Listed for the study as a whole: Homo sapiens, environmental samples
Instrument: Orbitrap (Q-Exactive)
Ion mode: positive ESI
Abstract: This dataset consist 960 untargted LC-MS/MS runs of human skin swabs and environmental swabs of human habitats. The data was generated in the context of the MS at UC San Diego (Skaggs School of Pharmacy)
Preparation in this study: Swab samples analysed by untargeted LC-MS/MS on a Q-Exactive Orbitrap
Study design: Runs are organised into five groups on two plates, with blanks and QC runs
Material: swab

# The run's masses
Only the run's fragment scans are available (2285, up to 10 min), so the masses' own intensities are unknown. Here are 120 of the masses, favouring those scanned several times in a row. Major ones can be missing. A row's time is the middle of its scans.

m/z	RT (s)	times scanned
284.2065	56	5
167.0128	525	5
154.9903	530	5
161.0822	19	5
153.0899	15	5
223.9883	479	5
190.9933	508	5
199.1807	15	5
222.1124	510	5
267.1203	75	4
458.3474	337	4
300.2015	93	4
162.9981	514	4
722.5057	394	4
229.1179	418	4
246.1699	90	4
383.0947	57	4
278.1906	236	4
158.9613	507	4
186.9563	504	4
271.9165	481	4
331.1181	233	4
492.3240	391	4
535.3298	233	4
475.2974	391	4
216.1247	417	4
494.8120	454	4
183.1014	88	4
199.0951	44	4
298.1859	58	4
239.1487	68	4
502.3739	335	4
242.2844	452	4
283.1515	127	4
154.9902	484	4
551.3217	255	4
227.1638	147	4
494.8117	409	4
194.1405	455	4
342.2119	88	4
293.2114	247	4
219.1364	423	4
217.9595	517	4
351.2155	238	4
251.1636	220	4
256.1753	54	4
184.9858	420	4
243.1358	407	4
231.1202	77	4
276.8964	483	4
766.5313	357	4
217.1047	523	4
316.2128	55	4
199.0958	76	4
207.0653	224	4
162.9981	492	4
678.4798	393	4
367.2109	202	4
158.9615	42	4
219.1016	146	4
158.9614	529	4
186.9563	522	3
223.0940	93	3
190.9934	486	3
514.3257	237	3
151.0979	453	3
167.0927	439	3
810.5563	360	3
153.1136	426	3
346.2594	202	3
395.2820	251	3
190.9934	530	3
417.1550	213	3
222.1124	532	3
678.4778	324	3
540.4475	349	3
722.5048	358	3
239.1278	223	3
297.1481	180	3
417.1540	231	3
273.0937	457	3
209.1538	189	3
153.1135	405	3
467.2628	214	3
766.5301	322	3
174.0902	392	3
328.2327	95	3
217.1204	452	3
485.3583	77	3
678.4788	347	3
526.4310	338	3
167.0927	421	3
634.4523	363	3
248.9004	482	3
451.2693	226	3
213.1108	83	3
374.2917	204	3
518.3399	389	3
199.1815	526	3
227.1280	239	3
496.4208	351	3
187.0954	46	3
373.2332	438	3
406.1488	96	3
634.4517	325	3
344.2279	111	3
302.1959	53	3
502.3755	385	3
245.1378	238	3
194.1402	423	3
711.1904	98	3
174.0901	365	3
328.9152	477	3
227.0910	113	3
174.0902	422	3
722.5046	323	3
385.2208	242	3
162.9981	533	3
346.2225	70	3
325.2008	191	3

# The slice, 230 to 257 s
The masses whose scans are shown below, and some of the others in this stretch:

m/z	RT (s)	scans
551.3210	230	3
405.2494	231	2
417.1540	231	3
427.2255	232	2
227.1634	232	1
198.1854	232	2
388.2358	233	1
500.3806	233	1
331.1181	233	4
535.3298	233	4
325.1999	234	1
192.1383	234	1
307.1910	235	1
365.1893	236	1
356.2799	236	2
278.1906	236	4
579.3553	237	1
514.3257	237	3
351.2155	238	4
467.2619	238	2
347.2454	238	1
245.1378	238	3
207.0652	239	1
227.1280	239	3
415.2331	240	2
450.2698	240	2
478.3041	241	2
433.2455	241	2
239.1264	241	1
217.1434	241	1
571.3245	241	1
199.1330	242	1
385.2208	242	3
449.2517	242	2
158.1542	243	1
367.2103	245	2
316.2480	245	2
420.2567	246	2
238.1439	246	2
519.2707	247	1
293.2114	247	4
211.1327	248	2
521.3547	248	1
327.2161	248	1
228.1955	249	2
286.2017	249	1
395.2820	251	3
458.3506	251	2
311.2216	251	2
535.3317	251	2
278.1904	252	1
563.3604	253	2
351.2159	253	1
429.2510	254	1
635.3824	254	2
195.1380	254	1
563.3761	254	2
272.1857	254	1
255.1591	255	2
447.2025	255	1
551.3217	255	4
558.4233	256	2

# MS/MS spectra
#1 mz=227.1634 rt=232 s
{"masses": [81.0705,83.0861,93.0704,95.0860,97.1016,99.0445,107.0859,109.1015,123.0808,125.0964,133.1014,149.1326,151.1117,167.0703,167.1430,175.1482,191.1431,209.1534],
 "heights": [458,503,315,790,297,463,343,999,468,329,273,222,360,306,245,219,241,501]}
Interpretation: Ion formula C13H23O3+; adduct and structure open.
Peaks:
m/z 209.1534 C13H21O2+ (loss of H2O)
m/z 191.1431 C13H19O+ (loss of 2 H2O)
m/z 167.1430 C11H19O+ (loss of C2H4O2)
m/z 151.1117 C10H15O+ (loss of C3H8O2)
m/z 149.1326 C11H17+ (loss of C2H6O3)
m/z 109.1015 C8H13+
m/z 107.0859 C8H11+
m/z 99.0445 C5H7O2+
m/z 97.1016 C7H13+
m/z 95.0860 C7H11+
m/z 93.0704 C7H9+
m/z 83.0861 C6H11+
m/z 81.0705 C6H9+

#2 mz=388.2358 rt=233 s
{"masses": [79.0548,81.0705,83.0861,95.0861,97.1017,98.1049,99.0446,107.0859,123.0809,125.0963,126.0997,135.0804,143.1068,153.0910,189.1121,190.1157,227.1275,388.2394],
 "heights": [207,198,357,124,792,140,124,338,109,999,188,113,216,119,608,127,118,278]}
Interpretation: Small ions: 143.1068 C8H15O2+, 107.0859 C8H11+, 99.0446 C5H7O2+, 97.1017 C7H13+, 95.0861 C7H11+, 83.0861 C6H11+, 81.0705 C6H9+, 79.0548 C6H7+.

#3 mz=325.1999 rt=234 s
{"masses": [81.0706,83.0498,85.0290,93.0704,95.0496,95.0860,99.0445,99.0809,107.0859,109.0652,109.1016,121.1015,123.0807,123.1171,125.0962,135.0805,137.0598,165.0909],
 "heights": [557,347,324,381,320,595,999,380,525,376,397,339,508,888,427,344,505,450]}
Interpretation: Likely formula C18H28O5 ([M+H]+, ion C18H29O5+).
Peaks:
m/z 165.0909 C10H13O2+
m/z 137.0598 C8H9O2+
m/z 123.1171 C9H15+
m/z 121.1015 C9H13+
m/z 109.1016 C8H13+
m/z 109.0652 C7H9O+
m/z 107.0859 C8H11+
m/z 99.0809 C6H11O+
m/z 99.0445 C5H7O2+
m/z 95.0860 C7H11+
m/z 95.0496 C6H7O+
m/z 93.0704 C7H9+
m/z 85.0290 C4H5O2+
m/z 83.0498 C5H7O+
m/z 81.0706 C6H9+

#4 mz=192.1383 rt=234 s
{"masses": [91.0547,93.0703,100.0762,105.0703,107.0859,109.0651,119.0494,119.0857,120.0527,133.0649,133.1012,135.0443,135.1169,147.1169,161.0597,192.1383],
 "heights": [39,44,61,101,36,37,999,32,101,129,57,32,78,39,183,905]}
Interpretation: Ion formula C12H18NO+; adduct and structure open.
Peaks:
m/z 192.1383 C12H18NO+ (precursor)
m/z 135.1169 C10H15+ (loss of C2H3NO)
m/z 133.0649 C9H9O+ (loss of C3H9N)
m/z 119.0494 C8H7O+ (loss of C4H11N)
m/z 105.0703 C8H9+ (loss of C4H9NO)
m/z 100.0762 C5H10NO+ (loss of C7H8)
m/z 93.0703 C7H9+ (loss of C5H9NO)

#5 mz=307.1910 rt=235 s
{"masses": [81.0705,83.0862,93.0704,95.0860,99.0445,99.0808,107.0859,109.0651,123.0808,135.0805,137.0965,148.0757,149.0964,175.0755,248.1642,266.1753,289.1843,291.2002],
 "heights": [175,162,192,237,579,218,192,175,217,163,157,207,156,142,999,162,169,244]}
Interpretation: Ion formula probably C18H27O4+.
Peaks:
m/z 175.0755 C11H11O2+
m/z 149.0964 C10H13O+
m/z 137.0965 C9H13O+
m/z 109.0651 C7H9O+
m/z 107.0859 C8H11+
m/z 99.0808 C6H11O+
m/z 99.0445 C5H7O2+
m/z 95.0860 C7H11+
m/z 93.0704 C7H9+
m/z 83.0862 C6H11+
m/z 81.0705 C6H9+

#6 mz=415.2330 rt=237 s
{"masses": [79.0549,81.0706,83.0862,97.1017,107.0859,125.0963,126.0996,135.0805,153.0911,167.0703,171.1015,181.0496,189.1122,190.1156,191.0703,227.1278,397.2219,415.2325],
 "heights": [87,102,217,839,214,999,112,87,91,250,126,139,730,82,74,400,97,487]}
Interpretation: Ion formula C21H35O8+; adduct and structure open.
Peaks:
m/z 415.2325 C21H35O8+ (precursor)
m/z 397.2219 C21H33O7+ (loss of H2O)
m/z 227.1278 C12H19O4+
m/z 191.0703 C11H11O3+
m/z 189.1122 C9H17O4+
m/z 181.0496 C9H9O4+
m/z 171.1015 C9H15O3+
m/z 167.0703 C9H11O3+
m/z 153.0911 C9H13O2+
m/z 107.0859 C8H11+
m/z 97.1017 C7H13+
m/z 83.0862 C6H11+
m/z 81.0706 C6H9+
m/z 79.0549 C6H7+

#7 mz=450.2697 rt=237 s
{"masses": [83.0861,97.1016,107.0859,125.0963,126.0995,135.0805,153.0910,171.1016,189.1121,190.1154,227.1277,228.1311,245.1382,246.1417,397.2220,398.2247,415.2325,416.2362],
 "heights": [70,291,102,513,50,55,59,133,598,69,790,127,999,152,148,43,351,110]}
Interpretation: Ion formula probably C21H40NO9+.
Peaks:
m/z 415.2325 C21H35O8+ (loss of H2O + NH3)
m/z 397.2220 C21H33O7+ (loss of 2 H2O + NH3)
m/z 245.1382 C12H21O5+
m/z 227.1277 C12H19O4+
m/z 189.1121 C9H17O4+
m/z 171.1016 C9H15O3+
m/z 153.0910 C9H13O2+
m/z 107.0859 C8H11+
m/z 97.1016 C7H13+
m/z 83.0861 C6H11+

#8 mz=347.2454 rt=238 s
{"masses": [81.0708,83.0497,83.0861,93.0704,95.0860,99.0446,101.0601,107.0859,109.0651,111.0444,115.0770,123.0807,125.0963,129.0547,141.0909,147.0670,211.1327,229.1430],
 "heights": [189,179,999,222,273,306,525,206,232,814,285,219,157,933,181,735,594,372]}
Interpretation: Small ions: 129.0547 C6H9O3+, 111.0444 C6H7O2+, 109.0651 C7H9O+, 107.0859 C8H11+, 101.0601 C5H9O2+, 99.0446 C5H7O2+, 95.0860 C7H11+, 93.0704 C7H9+, 83.0861 C6H11+, 83.0497 C5H7O+.

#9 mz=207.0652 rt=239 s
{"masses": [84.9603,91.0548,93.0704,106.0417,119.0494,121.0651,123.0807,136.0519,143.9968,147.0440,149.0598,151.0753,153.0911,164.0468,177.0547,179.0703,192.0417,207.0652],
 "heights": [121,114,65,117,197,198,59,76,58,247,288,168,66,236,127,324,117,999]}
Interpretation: Ion formula C11H11O4+; adduct and structure open.
Peaks:
m/z 207.0652 C11H11O4+ (precursor)
m/z 192.0417 C10H8O4+•
m/z 179.0703 C10H11O3+ (loss of CO)
m/z 177.0547 C10H9O3+ (loss of CH2O)
m/z 164.0468 C9H8O3+•
m/z 151.0753 C9H11O2+ (loss of C2O2)
m/z 149.0598 C9H9O2+ (loss of C2H2O2)
m/z 147.0440 C9H7O2+ (loss of C2H4O2)
m/z 136.0519 C8H8O2+•
m/z 121.0651 C8H9O+ (loss of C3H2O3)
m/z 119.0494 C8H7O+ (loss of C3H4O3)
m/z 106.0417 C7H6O+•
m/z 93.0704 C7H9+
m/z 91.0548 C7H7+

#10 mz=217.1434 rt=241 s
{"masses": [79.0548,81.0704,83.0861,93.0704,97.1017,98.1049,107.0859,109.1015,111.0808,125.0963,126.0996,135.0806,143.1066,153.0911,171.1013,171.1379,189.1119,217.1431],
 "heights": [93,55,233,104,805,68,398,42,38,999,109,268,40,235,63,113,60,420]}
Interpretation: [M+H]+ of C11H20O4; best candidate, uncertain: azelaic acid monoethyl ester, CCOC(=O)CCCCCCCC(=O)O.
Peaks:
m/z 217.1431 C11H21O4+ (precursor)
m/z 189.1119 C9H17O4+ (loss of C2H4)
m/z 171.1379 C10H19O2+ (loss of CH2O2)
m/z 171.1013 C9H15O3+ (loss of C2H6O)
m/z 153.0911 C9H13O2+
m/z 143.1066 C8H15O2+ (loss of C3H6O2)
m/z 109.1015 C8H13+
m/z 107.0859 C8H11+
m/z 97.1017 C7H13+
m/z 93.0704 C7H9+
m/z 83.0861 C6H11+
m/z 81.0704 C6H9+
m/z 79.0548 C6H7+
Structure candidates for C11H20O4 [M+H]+, most likely first:
0.55 azelaic acid monoethyl ester, CCOC(=O)CCCCCCCC(=O)O
0.03 Undecanedioic acid, O=C(O)CCCCCCCCCC(=O)O
0.42 other

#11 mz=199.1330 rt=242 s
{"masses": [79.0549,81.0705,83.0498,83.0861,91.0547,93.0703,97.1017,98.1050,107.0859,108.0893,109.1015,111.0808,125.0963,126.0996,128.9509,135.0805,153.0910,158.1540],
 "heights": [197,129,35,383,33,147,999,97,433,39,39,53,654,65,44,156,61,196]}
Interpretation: Comes out with scan 10, and the two masses fit one molecule, C11H20O4, as [M+H]+ there and [M+H-H2O]+ here. The ion is then C11H19O3+.
Peaks:
m/z 153.0910 C9H13O2+ (loss of C2H6O)
m/z 111.0808 C7H11O+ (loss of C4H8O2)
m/z 107.0859 C8H11+ (loss of C3H8O3)
m/z 97.1017 C7H13+
m/z 93.0703 C7H9+
m/z 83.0861 C6H11+
m/z 81.0705 C6H9+
m/z 79.0549 C6H7+
Structure candidates for C11H20O4 [M+H-H2O]+, most likely first:
0.30 azelaic acid monoethyl ester, CCOC(=O)CCCCCCCC(=O)O
0.70 other

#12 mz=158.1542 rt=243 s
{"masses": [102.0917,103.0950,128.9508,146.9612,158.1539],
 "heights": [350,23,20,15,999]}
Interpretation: Likely formula C9H19NO ([M+H]+, ion C9H20NO+).
Peaks:
m/z 158.1539 C9H20NO+ (precursor)
m/z 102.0917 C5H12NO+ (loss of C4H8)

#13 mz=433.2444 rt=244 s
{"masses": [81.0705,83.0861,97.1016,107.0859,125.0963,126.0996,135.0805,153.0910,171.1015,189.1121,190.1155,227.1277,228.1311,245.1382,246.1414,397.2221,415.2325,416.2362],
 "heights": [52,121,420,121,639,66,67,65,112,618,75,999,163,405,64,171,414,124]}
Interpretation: Ion formula probably C21H37O9+.
Peaks:
m/z 415.2325 C21H35O8+ (loss of H2O)
m/z 397.2221 C21H33O7+ (loss of 2 H2O)
m/z 245.1382 C12H21O5+
m/z 227.1277 C12H19O4+
m/z 189.1121 C9H17O4+
m/z 171.1015 C9H15O3+
m/z 153.0910 C9H13O2+
m/z 107.0859 C8H11+
m/z 97.1016 C7H13+
m/z 83.0861 C6H11+
m/z 81.0705 C6H9+

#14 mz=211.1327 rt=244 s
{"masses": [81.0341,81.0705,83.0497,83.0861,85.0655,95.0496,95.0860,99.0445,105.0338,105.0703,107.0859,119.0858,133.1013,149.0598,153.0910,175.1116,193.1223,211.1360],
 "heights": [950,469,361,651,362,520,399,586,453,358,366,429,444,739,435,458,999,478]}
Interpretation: Ion formula C12H19O3+; adduct and structure open.
Peaks:
m/z 193.1223 C12H17O2+ (loss of H2O)
m/z 175.1116 C12H15O+ (loss of 2 H2O)
m/z 153.0910 C9H13O2+ (loss of C3H6O)
m/z 149.0598 C9H9O2+
m/z 119.0858 C9H11+ (loss of C3H8O3)
m/z 107.0859 C8H11+
m/z 105.0703 C8H9+
m/z 105.0338 C7H5O+
m/z 99.0445 C5H7O2+
m/z 95.0860 C7H11+
m/z 95.0496 C6H7O+
m/z 85.0655 C5H9O+
m/z 83.0861 C6H11+
m/z 83.0497 C5H7O+
m/z 81.0705 C6H9+
m/z 81.0341 C5H5O+

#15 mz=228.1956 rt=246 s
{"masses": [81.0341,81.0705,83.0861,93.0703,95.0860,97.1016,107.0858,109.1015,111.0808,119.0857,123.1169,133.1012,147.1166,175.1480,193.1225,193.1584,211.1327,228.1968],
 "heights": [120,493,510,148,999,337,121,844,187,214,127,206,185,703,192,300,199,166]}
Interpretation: Ion formula C13H26NO2+; adduct and structure open.
Peaks:
m/z 228.1968 C13H26NO2+ (precursor)
m/z 193.1584 C13H21O+ (loss of H2O + NH3)
m/z 175.1480 C13H19+ (loss of 2 H2O + NH3)
m/z 147.1166 C11H15+
m/z 123.1169 C9H15+
m/z 119.0857 C9H11+
m/z 111.0808 C7H11O+
m/z 109.1015 C8H13+
m/z 107.0858 C8H11+
m/z 97.1016 C7H13+
m/z 95.0860 C7H11+
m/z 93.0703 C7H9+
m/z 83.0861 C6H11+
m/z 81.0705 C6H9+
m/z 81.0341 C5H5O+

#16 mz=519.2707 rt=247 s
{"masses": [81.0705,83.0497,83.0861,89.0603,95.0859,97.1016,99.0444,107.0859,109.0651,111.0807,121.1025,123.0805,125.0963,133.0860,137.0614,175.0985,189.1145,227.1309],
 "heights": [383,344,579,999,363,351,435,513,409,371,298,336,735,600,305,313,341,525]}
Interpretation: Small ions: 111.0807 C7H11O+, 109.0651 C7H9O+, 107.0859 C8H11+, 99.0444 C5H7O2+, 97.1016 C7H13+, 95.0859 C7H11+, 89.0603 C4H9O2+, 83.0861 C6H11+, 83.0497 C5H7O+, 81.0705 C6H9+. Commonly read as 89.0603 (polyethylene glycol unit), though other structures fit. Tentative formulas, best first: C27H39N2O8+, score 0.09.

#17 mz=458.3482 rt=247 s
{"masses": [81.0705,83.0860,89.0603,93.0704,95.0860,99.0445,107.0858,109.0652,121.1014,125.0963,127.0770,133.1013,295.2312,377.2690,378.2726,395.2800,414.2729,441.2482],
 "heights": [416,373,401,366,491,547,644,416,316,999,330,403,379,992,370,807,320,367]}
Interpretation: Tentative formulas, best first: C25H48NO6+, score 0.63. Assuming C25H48NO6+: assigned product ions: 395.2800 C23H39O5+, 377.2690 C23H37O4+, 121.1014 C9H13+, 109.0652 C7H9O+, 107.0858 C8H11+, 99.0445 C5H7O2+, 95.0860 C7H11+, 93.0704 C7H9+, 83.0860 C6H11+, 81.0705 C6H9+.

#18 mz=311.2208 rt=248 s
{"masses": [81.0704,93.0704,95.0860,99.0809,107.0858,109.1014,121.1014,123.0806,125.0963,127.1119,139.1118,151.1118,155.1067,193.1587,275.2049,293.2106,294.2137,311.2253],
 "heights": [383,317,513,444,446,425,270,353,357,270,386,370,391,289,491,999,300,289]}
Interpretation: Ion formula C18H31O4+; adduct and structure open.
Peaks:
m/z 311.2253 C18H31O4+ (precursor)
m/z 293.2106 C18H29O3+ (loss of H2O)
m/z 193.1587 C13H21O+
m/z 155.1067 C9H15O2+
m/z 151.1118 C10H15O+
m/z 139.1118 C9H15O+
m/z 127.1119 C8H15O+
m/z 121.1014 C9H13+
m/z 109.1014 C8H13+
m/z 107.0858 C8H11+
m/z 99.0809 C6H11O+
m/z 95.0860 C7H11+
m/z 93.0704 C7H9+
m/z 81.0704 C6H9+

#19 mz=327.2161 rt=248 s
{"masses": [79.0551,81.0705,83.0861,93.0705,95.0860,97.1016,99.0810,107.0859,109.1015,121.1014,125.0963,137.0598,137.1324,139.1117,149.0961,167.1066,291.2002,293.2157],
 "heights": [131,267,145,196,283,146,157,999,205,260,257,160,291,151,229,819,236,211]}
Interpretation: Likely formula C18H30O5 ([M+H]+, ion C18H31O5+).
Peaks:
m/z 167.1066 C10H15O2+
m/z 149.0961 C10H13O+
m/z 139.1117 C9H15O+
m/z 137.1324 C10H17+
m/z 137.0598 C8H9O2+
m/z 121.1014 C9H13+
m/z 109.1015 C8H13+
m/z 107.0859 C8H11+
m/z 99.0810 C6H11O+
m/z 97.1016 C7H13+
m/z 95.0860 C7H11+
m/z 93.0705 C7H9+
m/z 83.0861 C6H11+
m/z 81.0705 C6H9+
m/z 79.0551 C6H7+

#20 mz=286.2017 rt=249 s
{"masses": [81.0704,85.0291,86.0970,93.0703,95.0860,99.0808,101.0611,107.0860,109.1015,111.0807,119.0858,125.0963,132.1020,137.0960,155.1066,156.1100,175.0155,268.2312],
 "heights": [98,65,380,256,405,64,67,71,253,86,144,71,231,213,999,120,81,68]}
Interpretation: Ion formula C15H28NO4+; adduct and structure open.
Peaks:
m/z 155.1066 C9H15O2+
m/z 137.0960 C9H13O+
m/z 132.1020 C6H14NO2+
m/z 119.0858 C9H11+
m/z 111.0807 C7H11O+
m/z 109.1015 C8H13+
m/z 107.0860 C8H11+
m/z 99.0808 C6H11O+
m/z 95.0860 C7H11+
m/z 93.0703 C7H9+
m/z 86.0970 C5H12N+
m/z 85.0291 C4H5O2+
m/z 81.0704 C6H9+

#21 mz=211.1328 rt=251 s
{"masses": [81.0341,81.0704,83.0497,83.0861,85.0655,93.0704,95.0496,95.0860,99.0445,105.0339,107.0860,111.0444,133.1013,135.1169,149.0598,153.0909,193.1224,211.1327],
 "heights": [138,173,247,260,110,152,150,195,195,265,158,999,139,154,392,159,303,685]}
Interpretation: Ion formula C12H19O3+; adduct and structure open.
Peaks:
m/z 211.1327 C12H19O3+ (precursor)
m/z 193.1224 C12H17O2+ (loss of H2O)
m/z 153.0909 C9H13O2+ (loss of C3H6O)
m/z 149.0598 C9H9O2+
m/z 135.1169 C10H15+ (loss of C2H4O3)
m/z 111.0444 C6H7O2+
m/z 107.0860 C8H11+
m/z 105.0339 C7H5O+
m/z 99.0445 C5H7O2+
m/z 95.0860 C7H11+
m/z 95.0496 C6H7O+
m/z 93.0704 C7H9+
m/z 85.0655 C5H9O+
m/z 83.0861 C6H11+
m/z 83.0497 C5H7O+
m/z 81.0704 C6H9+
m/z 81.0341 C5H5O+

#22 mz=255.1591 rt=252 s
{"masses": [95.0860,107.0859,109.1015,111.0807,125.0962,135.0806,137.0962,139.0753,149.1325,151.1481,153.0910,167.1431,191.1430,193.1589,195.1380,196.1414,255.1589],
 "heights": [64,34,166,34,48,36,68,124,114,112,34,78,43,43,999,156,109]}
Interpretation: Ion formula C14H23O4+; adduct and structure open.
Peaks:
m/z 255.1589 C14H23O4+ (precursor)
m/z 195.1380 C12H19O2+ (loss of C2H4O2)
m/z 193.1589 C13H21O+ (loss of CH2O3)
m/z 191.1430 C13H19O+ (loss of CH2O2 + H2O)
m/z 167.1431 C11H19O+ (loss of C3H4O3)
m/z 151.1481 C11H19+
m/z 149.1325 C11H17+
m/z 139.0753 C8H11O2+
m/z 137.0962 C9H13O+
m/z 109.1015 C8H13+
m/z 95.0860 C7H11+

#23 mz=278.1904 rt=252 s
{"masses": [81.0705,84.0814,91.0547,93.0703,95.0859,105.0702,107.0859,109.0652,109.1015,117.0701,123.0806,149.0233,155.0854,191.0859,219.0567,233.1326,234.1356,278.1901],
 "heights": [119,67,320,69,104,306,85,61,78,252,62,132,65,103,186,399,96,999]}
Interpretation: Ion formula C20H24N+; adduct and structure open.
Peaks:
m/z 278.1901 C20H24N+ (precursor)
m/z 233.1326 C18H17+ (loss of C2H7N)
m/z 191.0859 C15H11+ (loss of C5H13N)
m/z 155.0854 C12H11+
m/z 117.0701 C9H9+
m/z 109.1015 C8H13+
m/z 107.0859 C8H11+
m/z 105.0702 C8H9+
m/z 95.0859 C7H11+
m/z 93.0703 C7H9+
m/z 91.0547 C7H7+
m/z 84.0814 C5H10N+
m/z 81.0705 C6H9+

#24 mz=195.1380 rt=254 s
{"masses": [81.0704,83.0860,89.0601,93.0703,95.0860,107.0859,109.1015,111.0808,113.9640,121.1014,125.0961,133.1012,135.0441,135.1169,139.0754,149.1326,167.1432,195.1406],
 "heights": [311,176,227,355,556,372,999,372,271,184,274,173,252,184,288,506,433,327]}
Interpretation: Ion formula C12H19O2+; adduct and structure open.
Peaks:
m/z 167.1432 C11H19O+ (loss of CO)
m/z 149.1326 C11H17+ (loss of CH2O2)
m/z 139.0754 C8H11O2+ (loss of C4H8)
m/z 135.1169 C10H15+ (loss of C2H4O2)
m/z 121.1014 C9H13+ (loss of C3H6O2)
m/z 111.0808 C7H11O+ (loss of C5H8O)
m/z 109.1015 C8H13+ (loss of C4H6O2)
m/z 107.0859 C8H11+ (loss of C4H8O2)
m/z 95.0860 C7H11+
m/z 93.0703 C7H9+
m/z 83.0860 C6H11+
m/z 81.0704 C6H9+

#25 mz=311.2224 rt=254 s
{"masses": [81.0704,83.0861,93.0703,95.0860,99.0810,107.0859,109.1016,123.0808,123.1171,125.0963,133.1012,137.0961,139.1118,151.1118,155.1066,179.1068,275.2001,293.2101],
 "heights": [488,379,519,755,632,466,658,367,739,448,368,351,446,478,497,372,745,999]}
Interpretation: Ion formula C18H31O4+; adduct and structure open.
Peaks:
m/z 293.2101 C18H29O3+ (loss of H2O)
m/z 275.2001 C18H27O2+ (loss of 2 H2O)
m/z 179.1068 C11H15O2+
m/z 155.1066 C9H15O2+
m/z 151.1118 C10H15O+
m/z 139.1118 C9H15O+
m/z 137.0961 C9H13O+
m/z 123.1171 C9H15+
m/z 109.1016 C8H13+
m/z 107.0859 C8H11+
m/z 99.0810 C6H11O+
m/z 95.0860 C7H11+
m/z 93.0703 C7H9+
m/z 83.0861 C6H11+
m/z 81.0704 C6H9+

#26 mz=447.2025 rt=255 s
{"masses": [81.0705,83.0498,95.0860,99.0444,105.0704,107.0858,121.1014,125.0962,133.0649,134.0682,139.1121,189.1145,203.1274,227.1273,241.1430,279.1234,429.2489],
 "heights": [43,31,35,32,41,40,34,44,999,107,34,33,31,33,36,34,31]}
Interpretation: Ion formula probably C24H31O8+. A better scan would help confirm this.
Peaks:
m/z 133.0649 C9H9O+
m/z 107.0858 C8H11+
m/z 105.0704 C8H9+
m/z 81.0705 C6H9+
Structure candidates for C24H30O8 [M+H]+, most likely first:
0.08 COc1ccc(C2OC3COC(c4ccc(C)c(C)c4)OC3C(C(O)CO)O2)cc1OC
0.06 COc1ccc(C2OCC3OC(c4ccc(C)c(C)c4)OC(C(O)CO)C3O2)cc1OC
0.86 other

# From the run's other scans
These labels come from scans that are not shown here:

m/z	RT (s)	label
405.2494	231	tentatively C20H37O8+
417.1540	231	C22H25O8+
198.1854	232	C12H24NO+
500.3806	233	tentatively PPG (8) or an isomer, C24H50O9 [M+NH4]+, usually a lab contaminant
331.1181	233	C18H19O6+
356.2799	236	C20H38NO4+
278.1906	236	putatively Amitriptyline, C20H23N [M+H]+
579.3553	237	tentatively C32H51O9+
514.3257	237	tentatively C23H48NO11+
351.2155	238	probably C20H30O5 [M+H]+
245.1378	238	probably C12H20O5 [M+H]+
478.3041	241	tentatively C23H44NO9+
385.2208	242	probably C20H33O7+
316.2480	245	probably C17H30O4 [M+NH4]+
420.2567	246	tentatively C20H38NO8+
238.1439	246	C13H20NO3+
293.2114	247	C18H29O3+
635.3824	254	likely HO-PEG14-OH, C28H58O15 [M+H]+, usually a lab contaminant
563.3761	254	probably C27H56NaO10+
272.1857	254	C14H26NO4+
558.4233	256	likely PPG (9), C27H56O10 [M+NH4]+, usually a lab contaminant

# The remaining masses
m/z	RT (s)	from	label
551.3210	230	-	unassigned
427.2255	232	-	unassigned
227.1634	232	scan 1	C13H23O3+
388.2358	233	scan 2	unassigned
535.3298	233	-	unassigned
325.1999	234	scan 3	probably C18H28O5 [M+H]+
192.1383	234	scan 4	C12H18NO+
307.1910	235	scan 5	tentatively C18H27O4+
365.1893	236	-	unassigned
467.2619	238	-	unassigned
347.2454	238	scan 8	unassigned
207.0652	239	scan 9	C11H11O4+
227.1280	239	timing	probably [M+H-H2O]+ of the molecule that gives 245.1378 (C12H20O5)
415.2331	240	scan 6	C21H35O8+
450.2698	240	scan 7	tentatively C21H40NO9+
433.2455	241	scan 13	tentatively C21H37O9+
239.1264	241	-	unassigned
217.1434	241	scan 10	tentatively azelaic acid monoethyl ester, C11H20O4 [M+H]+
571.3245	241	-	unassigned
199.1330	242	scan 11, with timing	probably [M+H-H2O]+ of the molecule that gives 217.1434 (tentatively azelaic acid monoethyl ester)
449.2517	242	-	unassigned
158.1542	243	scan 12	probably C9H19NO [M+H]+
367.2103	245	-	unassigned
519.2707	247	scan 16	unassigned
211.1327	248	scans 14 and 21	C12H19O3+
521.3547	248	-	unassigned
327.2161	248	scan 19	probably C18H30O5 [M+H]+
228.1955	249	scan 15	C13H26NO2+
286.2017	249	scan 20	C15H28NO4+
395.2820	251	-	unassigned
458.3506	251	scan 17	unassigned
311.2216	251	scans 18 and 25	C18H31O4+
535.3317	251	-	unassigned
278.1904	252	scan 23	C20H24N+
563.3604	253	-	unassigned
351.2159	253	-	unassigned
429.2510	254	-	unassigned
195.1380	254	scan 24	C12H19O2+
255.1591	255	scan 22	C14H23O4+
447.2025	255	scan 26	tentatively C24H31O8+
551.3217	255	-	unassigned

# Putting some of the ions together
- At 238 s, 2 masses probably come from one molecule, C12H20O5: 245.1378 [M+H]+ and 227.1280 [M+H-H2O]+.
- At 241 s, 2 masses probably come from one molecule, tentatively azelaic acid monoethyl ester (C11H20O4): 217.1434 [M+H]+ and 199.1330 [M+H-H2O]+.